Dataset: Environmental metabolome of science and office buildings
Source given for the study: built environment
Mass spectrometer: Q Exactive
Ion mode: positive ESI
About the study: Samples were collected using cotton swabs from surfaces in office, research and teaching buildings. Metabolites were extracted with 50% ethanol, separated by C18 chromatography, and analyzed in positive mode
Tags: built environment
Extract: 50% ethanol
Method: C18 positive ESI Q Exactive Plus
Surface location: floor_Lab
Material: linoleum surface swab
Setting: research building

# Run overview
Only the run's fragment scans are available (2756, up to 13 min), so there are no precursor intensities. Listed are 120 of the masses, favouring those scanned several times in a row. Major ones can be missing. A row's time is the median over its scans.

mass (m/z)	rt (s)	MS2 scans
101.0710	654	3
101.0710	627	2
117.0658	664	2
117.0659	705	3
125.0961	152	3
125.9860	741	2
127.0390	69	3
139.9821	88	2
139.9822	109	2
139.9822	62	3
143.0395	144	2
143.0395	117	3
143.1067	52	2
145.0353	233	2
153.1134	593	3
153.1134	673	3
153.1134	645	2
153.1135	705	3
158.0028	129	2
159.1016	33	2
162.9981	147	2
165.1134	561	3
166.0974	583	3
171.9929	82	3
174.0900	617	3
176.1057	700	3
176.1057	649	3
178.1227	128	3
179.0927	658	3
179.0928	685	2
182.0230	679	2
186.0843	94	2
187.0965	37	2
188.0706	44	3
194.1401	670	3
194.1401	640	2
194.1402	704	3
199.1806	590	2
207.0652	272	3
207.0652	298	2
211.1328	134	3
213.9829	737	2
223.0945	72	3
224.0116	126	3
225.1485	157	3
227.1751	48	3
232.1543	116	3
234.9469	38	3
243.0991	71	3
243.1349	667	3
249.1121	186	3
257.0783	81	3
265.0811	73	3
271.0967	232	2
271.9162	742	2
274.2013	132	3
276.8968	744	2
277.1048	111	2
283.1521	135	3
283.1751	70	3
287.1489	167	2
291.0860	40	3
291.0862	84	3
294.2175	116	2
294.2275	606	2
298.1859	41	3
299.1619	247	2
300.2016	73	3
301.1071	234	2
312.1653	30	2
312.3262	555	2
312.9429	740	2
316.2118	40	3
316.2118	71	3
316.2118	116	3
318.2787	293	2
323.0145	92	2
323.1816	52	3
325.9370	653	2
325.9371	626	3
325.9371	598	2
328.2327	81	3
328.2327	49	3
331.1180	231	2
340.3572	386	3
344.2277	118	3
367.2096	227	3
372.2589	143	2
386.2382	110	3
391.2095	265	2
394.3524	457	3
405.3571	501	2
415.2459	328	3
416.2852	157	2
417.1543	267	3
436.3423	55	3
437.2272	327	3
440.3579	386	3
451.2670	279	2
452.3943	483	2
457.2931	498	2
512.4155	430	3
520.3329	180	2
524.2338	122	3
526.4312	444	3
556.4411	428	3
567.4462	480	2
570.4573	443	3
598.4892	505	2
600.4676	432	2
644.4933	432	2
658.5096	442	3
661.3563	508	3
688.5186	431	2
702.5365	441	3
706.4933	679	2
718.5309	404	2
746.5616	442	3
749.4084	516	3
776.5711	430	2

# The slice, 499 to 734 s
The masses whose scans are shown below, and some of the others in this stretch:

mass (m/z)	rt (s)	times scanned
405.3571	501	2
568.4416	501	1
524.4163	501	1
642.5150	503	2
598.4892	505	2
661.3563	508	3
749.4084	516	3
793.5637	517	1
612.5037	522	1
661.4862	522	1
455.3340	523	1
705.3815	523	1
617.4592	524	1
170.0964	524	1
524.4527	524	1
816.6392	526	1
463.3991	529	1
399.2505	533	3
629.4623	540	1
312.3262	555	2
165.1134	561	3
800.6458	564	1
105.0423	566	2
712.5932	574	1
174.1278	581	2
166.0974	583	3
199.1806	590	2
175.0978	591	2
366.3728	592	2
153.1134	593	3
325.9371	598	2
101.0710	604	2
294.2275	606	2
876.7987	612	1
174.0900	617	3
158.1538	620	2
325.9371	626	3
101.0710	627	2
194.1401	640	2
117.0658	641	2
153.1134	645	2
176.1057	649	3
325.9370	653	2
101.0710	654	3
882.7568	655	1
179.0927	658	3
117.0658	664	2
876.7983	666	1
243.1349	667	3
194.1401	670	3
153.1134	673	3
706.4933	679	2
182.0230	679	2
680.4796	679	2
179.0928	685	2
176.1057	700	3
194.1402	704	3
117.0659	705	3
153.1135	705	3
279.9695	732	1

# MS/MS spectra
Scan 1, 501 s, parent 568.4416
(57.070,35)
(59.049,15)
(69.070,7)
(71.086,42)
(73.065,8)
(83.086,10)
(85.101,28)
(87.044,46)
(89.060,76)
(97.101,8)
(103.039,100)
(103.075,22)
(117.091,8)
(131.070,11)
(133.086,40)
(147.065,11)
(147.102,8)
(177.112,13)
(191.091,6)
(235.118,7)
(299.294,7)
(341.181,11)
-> Ion formula C29H62NO9+; adduct and structure open. Class: Carboxylic acids and derivatives.
Peak formulas, by exact mass:
57.070 = C4H9+
59.049 = C3H7O+
69.070 = C5H9+
71.086 = C5H11+
73.065 = C4H9O+
83.086 = C6H11+
85.101 = C6H13+
87.044 = C4H7O2+
89.060 = C4H9O2+
97.101 = C7H13+
103.039 = C4H7O3+
103.075 = C5H11O2+
117.091 = C6H13O2+
131.070 = C6H11O3+
133.086 = C6H13O3+
147.065 = C6H11O4+
147.102 = C7H15O3+
177.112 = C8H17O4+
191.091 = C8H15O5+
235.118 = C10H19O6+
299.294 = C19H39O2+
341.181 = C14H29O9+

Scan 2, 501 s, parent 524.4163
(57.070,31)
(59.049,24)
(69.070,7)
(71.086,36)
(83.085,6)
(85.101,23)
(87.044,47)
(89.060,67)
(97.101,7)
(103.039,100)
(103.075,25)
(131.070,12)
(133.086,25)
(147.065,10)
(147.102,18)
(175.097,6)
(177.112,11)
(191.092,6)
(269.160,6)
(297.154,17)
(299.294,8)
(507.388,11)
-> Likely formula C27H54O8 ([M+NH4]+, ion C27H58NO8+). Class: Carboxylic acids and derivatives.
Peak formulas, by exact mass:
57.070 = C4H9+
59.049 = C3H7O+
69.070 = C5H9+
71.086 = C5H11+
83.085 = C6H11+
85.101 = C6H13+
87.044 = C4H7O2+
97.101 = C7H13+
103.039 = C4H7O3+
103.075 = C5H11O2+
131.070 = C6H11O3+
147.065 = C6H11O4+
147.102 = C7H15O3+
175.097 = C8H15O4+
191.092 = C8H15O5+
269.160 = C11H25O7+
297.154 = C12H25O8+
299.294 = C19H39O2+
507.388 = C27H55O8+ (NH3 lost)
Structure candidates for C27H54O8 [M+NH4]+, most likely first:
CCCCCCCCCCCCCCCOCCOCCOCCOCCOCCOCC(=O)O: 0.24
not listed: 0.76

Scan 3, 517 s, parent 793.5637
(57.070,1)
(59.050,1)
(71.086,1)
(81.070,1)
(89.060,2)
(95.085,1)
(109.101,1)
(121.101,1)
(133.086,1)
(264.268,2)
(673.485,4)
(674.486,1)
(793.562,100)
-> Likely formula C40H82O13 ([M+Na]+, ion C40H82NaO13+). Class: Organooxygen compounds. Another ion of the same compound would help confirm this.
Peak formulas, by exact mass:
57.070 = C4H9+
59.050 = C3H7O+
71.086 = C5H11+
81.070 = C6H9+
89.060 = C4H9O2+
95.085 = C7H11+
109.101 = C8H13+
121.101 = C9H13+
133.086 = C6H13O3+
673.485 = C35H70NaO10+
793.562 = precursor

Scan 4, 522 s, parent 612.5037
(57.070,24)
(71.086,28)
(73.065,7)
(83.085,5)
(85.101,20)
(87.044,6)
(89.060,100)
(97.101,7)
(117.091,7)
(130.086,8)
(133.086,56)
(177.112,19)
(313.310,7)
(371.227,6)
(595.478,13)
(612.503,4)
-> [M+NH4]+ of C32H66O9; a weak lead is CCCCCCCCCCCCOCCOCCOCCOCCOCCOCCOCCOCCOCCCC or something close to it. Class: Organooxygen compounds.
Peak formulas, by exact mass:
57.070 = C4H9+
71.086 = C5H11+
73.065 = C4H9O+
83.085 = C6H11+
85.101 = C6H13+
87.044 = C4H7O2+
97.101 = C7H13+
117.091 = C6H13O2+
313.310 = C20H41O2+
371.227 = C16H35O9+
595.478 = C32H67O9+ (NH3 lost)
612.503 = precursor

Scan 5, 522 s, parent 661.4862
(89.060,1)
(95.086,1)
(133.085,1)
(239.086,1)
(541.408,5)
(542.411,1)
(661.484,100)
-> Likely formula C34H70O10 ([M+Na]+, ion C34H70NaO10+). Class: Organooxygen compounds. Another ion of the same compound would help confirm this.
Peak formulas, by exact mass:
95.086 = C7H11+
541.408 = C29H58NaO7+
661.484 = precursor

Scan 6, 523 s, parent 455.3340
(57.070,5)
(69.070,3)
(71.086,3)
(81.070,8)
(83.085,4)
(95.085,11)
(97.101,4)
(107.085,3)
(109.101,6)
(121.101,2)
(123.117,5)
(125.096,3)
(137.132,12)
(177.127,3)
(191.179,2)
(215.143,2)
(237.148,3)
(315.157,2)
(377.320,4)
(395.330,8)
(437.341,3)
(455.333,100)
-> Ion formula probably C24H48NaO6+. Another ion of the same compound would help confirm this.
Peak formulas, by exact mass:
57.070 = C4H9+
69.070 = C5H9+
71.086 = C5H11+
81.070 = C6H9+
83.085 = C6H11+
95.085 = C7H11+
97.101 = C7H13+
107.085 = C8H11+
109.101 = C8H13+
121.101 = C9H13+
123.117 = C9H15+
125.096 = C8H13O+
137.132 = C10H17+
177.127 = C12H17O+
191.179 = C14H23+
215.143 = C15H19O+
237.148 = C14H21O3+
455.333 = precursor

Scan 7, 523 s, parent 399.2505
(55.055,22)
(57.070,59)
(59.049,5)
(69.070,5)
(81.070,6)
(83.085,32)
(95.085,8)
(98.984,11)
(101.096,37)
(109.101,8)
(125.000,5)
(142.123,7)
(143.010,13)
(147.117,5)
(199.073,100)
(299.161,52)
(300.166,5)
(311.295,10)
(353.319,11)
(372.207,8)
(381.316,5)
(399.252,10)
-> [M+H]+ of C18H39O7P, probably Tri(butoxyethyl)phosphate, CCCCOCCOP(=O)(OCCOCCCC)OCCOCCCC. Class: Organic phosphoric acids and derivatives.
Peak formulas, by exact mass:
55.055 = C4H7+
57.070 = C4H9+
59.049 = C3H7O+
69.070 = C5H9+
81.070 = C6H9+
83.085 = C6H11+
95.085 = C7H11+
98.984 = H4O4P+
101.096 = C6H13O+
109.101 = C8H13+
125.000 = C2H6O4P+
143.010 = C2H8O5P+
147.117 = C11H15+
199.073 = C6H16O5P+
299.161 = C12H28O6P+
399.252 = precursor
Structure candidates for C18H39O7P [M+H]+, most likely first:
Tri(butoxyethyl)phosphate, CCCCOCCOP(=O)(OCCOCCCC)OCCOCCCC: 0.77
not listed: 0.23

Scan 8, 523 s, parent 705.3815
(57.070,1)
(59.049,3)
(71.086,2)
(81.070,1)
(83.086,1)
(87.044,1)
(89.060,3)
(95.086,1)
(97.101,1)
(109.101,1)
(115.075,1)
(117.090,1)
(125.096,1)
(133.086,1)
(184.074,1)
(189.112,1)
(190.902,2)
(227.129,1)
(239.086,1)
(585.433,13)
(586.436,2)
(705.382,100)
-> Low-mass fragments fit 133.086 C6H13O3+, 125.096 C8H13O+, 115.075 C6H11O2+, 109.101 C8H13+, 97.101 C7H13+, 95.086 C7H11+, 89.060 C4H9O2+, 87.044 C4H7O2+, 83.086 C6H11+, 81.070 C6H9+, 71.086 C5H11+, 59.049 C3H7O+, 57.070 C4H9+.

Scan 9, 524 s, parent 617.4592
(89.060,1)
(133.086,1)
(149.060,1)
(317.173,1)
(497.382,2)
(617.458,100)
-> Appears at about the same time as scan 4, and together they fit one molecule, C32H66O9, as [M+NH4]+ there and [M+Na]+ here. Going by this scan only: [M+Na]+ of C32H66O9; probably CCCCCCCCCCCCCCCCOCCOCCOCCOCCOCCOCCOCCOCCO or a near isomer.
Peak formulas, by exact mass:
149.060 = C9H9O2+
497.382 = C27H54NaO6+
617.458 = precursor

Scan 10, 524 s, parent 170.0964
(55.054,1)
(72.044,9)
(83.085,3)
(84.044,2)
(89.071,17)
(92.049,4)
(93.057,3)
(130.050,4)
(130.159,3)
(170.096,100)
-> Ion formula C12H12N+; adduct and structure open. May be an in-source fragment.

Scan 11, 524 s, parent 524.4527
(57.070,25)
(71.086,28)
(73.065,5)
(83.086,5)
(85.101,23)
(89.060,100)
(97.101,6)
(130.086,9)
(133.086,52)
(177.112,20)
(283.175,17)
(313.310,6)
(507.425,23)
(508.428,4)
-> [M+NH4]+ of C28H58O7; a weak lead is CCCCCCCCCCCCCCCCOCCOCCOCCOCCOCCOCCO or something close to it. Class: Organooxygen compounds.
Peak formulas, by exact mass:
57.070 = C4H9+
71.086 = C5H11+
73.065 = C4H9O+
83.086 = C6H11+
85.101 = C6H13+
97.101 = C7H13+
283.175 = C12H27O7+
507.425 = C28H59O7+ (NH3 lost)

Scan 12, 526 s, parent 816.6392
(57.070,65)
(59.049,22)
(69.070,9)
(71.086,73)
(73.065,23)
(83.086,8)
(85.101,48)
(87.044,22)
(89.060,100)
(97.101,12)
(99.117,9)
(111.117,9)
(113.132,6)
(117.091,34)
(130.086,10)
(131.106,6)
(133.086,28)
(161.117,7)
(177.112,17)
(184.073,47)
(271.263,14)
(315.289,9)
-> Low-mass fragments fit 161.117 C8H17O3+, 133.086 C6H13O3+, 131.106 C7H15O2+, 130.086 C6H12NO2+, 117.091 C6H13O2+, 113.132 C8H17+, 111.117 C8H15+, 99.117 C7H15+, 97.101 C7H13+, 89.060 C4H9O2+, 87.044 C4H7O2+, 85.101 C6H13+, 83.086 C6H11+, 73.065 C4H9O+, 71.086 C5H11+, 69.070 C5H9+, 59.049 C3H7O+, 57.070 C4H9+.

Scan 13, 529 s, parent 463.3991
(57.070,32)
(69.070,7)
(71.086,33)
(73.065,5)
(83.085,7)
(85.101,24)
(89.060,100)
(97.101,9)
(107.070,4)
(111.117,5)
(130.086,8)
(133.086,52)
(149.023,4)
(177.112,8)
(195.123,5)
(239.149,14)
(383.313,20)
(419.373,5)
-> Likely formula C26H54O6 ([M+H]+, ion C26H55O6+). Class: Organooxygen compounds.
Peak formulas, by exact mass:
57.070 = C4H9+
69.070 = C5H9+
71.086 = C5H11+
73.065 = C4H9O+
83.085 = C6H11+
85.101 = C6H13+
97.101 = C7H13+
107.070 = C4H11O3+
111.117 = C8H15+
195.123 = C8H19O5+
239.149 = C10H23O6+
419.373 = C24H51O5+ (C2H4O lost)
Structure candidates for C26H54O6 [M+H]+, most likely first:
2-[2-[2-[2-(2-hexadecoxyethoxy)ethoxy]ethoxy]ethoxy]ethanol, CCCCCCCCCCCCCCCCOCCOCCOCCOCCOCCO: 0.49
not listed: 0.51

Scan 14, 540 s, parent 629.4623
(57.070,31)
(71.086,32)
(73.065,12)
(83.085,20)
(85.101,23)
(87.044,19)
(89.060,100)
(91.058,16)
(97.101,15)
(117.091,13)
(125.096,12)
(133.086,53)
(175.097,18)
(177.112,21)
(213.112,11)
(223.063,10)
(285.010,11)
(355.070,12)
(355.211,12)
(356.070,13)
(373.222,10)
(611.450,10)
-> Ion formula probably C35H65O9+.
Peak formulas, by exact mass:
57.070 = C4H9+
71.086 = C5H11+
73.065 = C4H9O+
83.085 = C6H11+
85.101 = C6H13+
87.044 = C4H7O2+
97.101 = C7H13+
117.091 = C6H13O2+
125.096 = C8H13O+
175.097 = C8H15O4+
213.112 = C11H17O4+
355.211 = C19H31O6+
373.222 = C19H33O7+
611.450 = C35H63O8+ (H2O lost)

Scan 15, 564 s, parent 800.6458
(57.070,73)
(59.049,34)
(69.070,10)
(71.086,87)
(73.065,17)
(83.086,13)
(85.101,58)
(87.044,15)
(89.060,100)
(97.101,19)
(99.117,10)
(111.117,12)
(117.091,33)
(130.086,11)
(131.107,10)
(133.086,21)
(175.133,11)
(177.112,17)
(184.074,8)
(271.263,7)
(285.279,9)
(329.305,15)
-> Likely formula C42H86O12 ([M+NH4]+, ion C42H90NO12+).
Peak formulas, by exact mass:
57.070 = C4H9+
59.049 = C3H7O+
69.070 = C5H9+
71.086 = C5H11+
73.065 = C4H9O+
83.086 = C6H11+
85.101 = C6H13+
87.044 = C4H7O2+
97.101 = C7H13+
99.117 = C7H15+
111.117 = C8H15+
117.091 = C6H13O2+
131.107 = C7H15O2+
175.133 = C9H19O3+
271.263 = C17H35O2+
285.279 = C18H37O2+
329.305 = C20H41O3+

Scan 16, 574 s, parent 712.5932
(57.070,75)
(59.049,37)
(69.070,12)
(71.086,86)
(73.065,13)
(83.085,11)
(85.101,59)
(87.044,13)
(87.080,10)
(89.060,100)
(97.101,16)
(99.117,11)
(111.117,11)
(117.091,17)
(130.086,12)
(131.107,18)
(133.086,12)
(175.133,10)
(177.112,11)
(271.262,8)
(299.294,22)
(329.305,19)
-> Likely formula C38H78O10 ([M+NH4]+, ion C38H82NO10+). Class: Organooxygen compounds.
Peak formulas, by exact mass:
57.070 = C4H9+
59.049 = C3H7O+
69.070 = C5H9+
71.086 = C5H11+
73.065 = C4H9O+
83.085 = C6H11+
85.101 = C6H13+
87.044 = C4H7O2+
87.080 = C5H11O+
97.101 = C7H13+
99.117 = C7H15+
111.117 = C8H15+
117.091 = C6H13O2+
131.107 = C7H15O2+
175.133 = C9H19O3+
271.262 = C17H35O2+
299.294 = C19H39O2+
329.305 = C20H41O3+
Structure candidates for C38H78O10 [M+NH4]+, most likely first:
CCCCCCCCCCCCCCOCC(C)OCC(C)OCC(C)OCC(C)OCC(C)OCC(C)OCCOCCOCCO: 0.15
not listed: 0.85

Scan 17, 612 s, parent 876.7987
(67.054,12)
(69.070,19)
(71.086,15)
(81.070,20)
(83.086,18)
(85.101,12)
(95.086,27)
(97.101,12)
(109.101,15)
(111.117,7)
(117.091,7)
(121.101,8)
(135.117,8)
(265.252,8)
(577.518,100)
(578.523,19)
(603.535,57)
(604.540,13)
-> Lipid: TG 52:2 (C55H102O6, [M+NH4]+). Only the total of carbons and double bonds is known.
Peak formulas, by exact mass:
67.054 = C5H7+
69.070 = C5H9+
71.086 = C5H11+
81.070 = C6H9+
83.086 = C6H11+
85.101 = C6H13+
95.086 = C7H11+
97.101 = C7H13+
109.101 = C8H13+
111.117 = C8H15+
117.091 = C6H13O2+
121.101 = C9H13+
135.117 = C10H15+
265.252 = C18H33O+
577.518 = C37H69O4+
603.535 = C39H71O4+

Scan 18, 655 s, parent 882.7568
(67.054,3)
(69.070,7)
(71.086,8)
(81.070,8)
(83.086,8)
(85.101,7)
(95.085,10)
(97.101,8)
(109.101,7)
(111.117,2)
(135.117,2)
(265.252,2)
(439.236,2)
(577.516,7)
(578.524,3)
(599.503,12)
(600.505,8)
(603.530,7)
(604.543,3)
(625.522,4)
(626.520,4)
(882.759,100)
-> Ion formula probably C55H102NaO6+.

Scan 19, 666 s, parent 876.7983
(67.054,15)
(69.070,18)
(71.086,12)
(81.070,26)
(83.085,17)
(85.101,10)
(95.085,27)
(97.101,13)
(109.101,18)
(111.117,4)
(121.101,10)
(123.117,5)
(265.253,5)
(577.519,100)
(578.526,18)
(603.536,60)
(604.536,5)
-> Lipid: TG 52:2 (C55H102O6, [M+NH4]+).
Peak formulas, by exact mass:
67.054 = C5H7+
69.070 = C5H9+
71.086 = C5H11+
81.070 = C6H9+
83.085 = C6H11+
85.101 = C6H13+
95.085 = C7H11+
97.101 = C7H13+
109.101 = C8H13+
111.117 = C8H15+
121.101 = C9H13+
123.117 = C9H15+
265.253 = C18H33O+
577.519 = C37H69O4+
603.536 = C39H71O4+

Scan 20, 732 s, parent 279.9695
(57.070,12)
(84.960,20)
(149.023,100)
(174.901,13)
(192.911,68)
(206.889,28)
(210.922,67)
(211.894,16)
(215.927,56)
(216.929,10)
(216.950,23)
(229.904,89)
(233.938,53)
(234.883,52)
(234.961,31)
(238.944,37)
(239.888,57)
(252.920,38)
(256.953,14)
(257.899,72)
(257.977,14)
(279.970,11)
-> Likely inorganic or metal-containing ion.

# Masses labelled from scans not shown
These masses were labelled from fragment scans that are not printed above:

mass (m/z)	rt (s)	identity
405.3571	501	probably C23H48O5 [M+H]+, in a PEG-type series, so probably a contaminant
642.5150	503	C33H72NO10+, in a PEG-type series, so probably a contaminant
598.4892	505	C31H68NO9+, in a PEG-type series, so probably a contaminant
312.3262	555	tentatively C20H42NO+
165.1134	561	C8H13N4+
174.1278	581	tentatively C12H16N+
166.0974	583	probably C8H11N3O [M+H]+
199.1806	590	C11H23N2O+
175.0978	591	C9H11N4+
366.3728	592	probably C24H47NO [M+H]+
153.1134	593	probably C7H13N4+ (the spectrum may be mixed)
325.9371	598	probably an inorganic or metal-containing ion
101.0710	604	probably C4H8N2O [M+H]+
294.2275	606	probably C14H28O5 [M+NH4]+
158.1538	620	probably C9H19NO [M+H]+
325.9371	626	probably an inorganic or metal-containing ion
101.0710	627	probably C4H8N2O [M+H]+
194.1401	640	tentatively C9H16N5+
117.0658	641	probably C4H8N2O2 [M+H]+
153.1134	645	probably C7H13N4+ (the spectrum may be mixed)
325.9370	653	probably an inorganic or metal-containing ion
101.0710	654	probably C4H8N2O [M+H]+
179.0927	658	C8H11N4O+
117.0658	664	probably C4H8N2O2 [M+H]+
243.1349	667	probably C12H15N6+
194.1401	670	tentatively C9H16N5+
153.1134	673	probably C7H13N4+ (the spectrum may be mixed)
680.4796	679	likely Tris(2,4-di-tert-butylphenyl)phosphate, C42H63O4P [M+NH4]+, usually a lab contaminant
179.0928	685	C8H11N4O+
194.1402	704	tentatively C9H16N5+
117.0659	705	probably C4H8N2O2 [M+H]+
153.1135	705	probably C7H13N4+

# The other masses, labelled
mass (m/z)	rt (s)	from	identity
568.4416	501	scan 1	C29H62NO9+
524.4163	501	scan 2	probably C27H54O8 [M+NH4]+
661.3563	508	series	probably a PEG-type polymer or detergent, one of a series 44.026 Da apart in neutral mass
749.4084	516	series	probably a PEG-type polymer or detergent, one of a series 44.026 Da apart in neutral mass
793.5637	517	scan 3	probably C40H82O13 [M+Na]+
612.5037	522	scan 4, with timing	tentatively CCCCCCCCCCCCOCCOCCOCCOCCOCCOCCOCCOCCOCCCC or an isomer, C32H66O9 [M+NH4]+, usually a lab contaminant, though it may just be [M+NH4]+ of the molecule that gives 617.4592 (likely CCCCCCCCCCCCCCCCOCCOCCOCCOCCOCCOCCOCCOCCO or an isomer), usually a lab contaminant
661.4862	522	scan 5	probably C34H70O10 [M+Na]+
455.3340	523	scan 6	tentatively C24H48NaO6+
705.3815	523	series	probably a PEG-type polymer or detergent, one of a series 44.026 Da apart in neutral mass
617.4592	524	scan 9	likely CCCCCCCCCCCCCCCCOCCOCCOCCOCCOCCOCCOCCOCCO or an isomer, C32H66O9 [M+Na]+, usually a lab contaminant
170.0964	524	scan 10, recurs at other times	probably C12H12N+ (perhaps background, or a peak's tail)
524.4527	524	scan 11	tentatively CCCCCCCCCCCCCCCCOCCOCCOCCOCCOCCOCCO or an isomer, C28H58O7 [M+NH4]+, usually a lab contaminant
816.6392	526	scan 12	unknown
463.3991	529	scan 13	probably C26H54O6 [M+H]+, in a PEG-type series, so probably a contaminant
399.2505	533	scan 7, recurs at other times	likely Tri(butoxyethyl)phosphate, C18H39O7P [M+H]+, usually a lab contaminant (perhaps background, or a peak's tail)
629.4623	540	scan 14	tentatively C35H65O9+
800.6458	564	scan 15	probably C42H86O12 [M+NH4]+
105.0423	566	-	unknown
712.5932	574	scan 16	probably C38H78O10 [M+NH4]+
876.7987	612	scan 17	TG 52:2, C55H102O6 [M+NH4]+
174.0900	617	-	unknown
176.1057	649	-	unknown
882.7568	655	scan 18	perhaps an isotope peak of C55H102NaO6+
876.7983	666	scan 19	TG 52:2, C55H102O6 [M+NH4]+
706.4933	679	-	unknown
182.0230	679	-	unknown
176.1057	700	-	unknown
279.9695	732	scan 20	probably an inorganic or metal-containing ion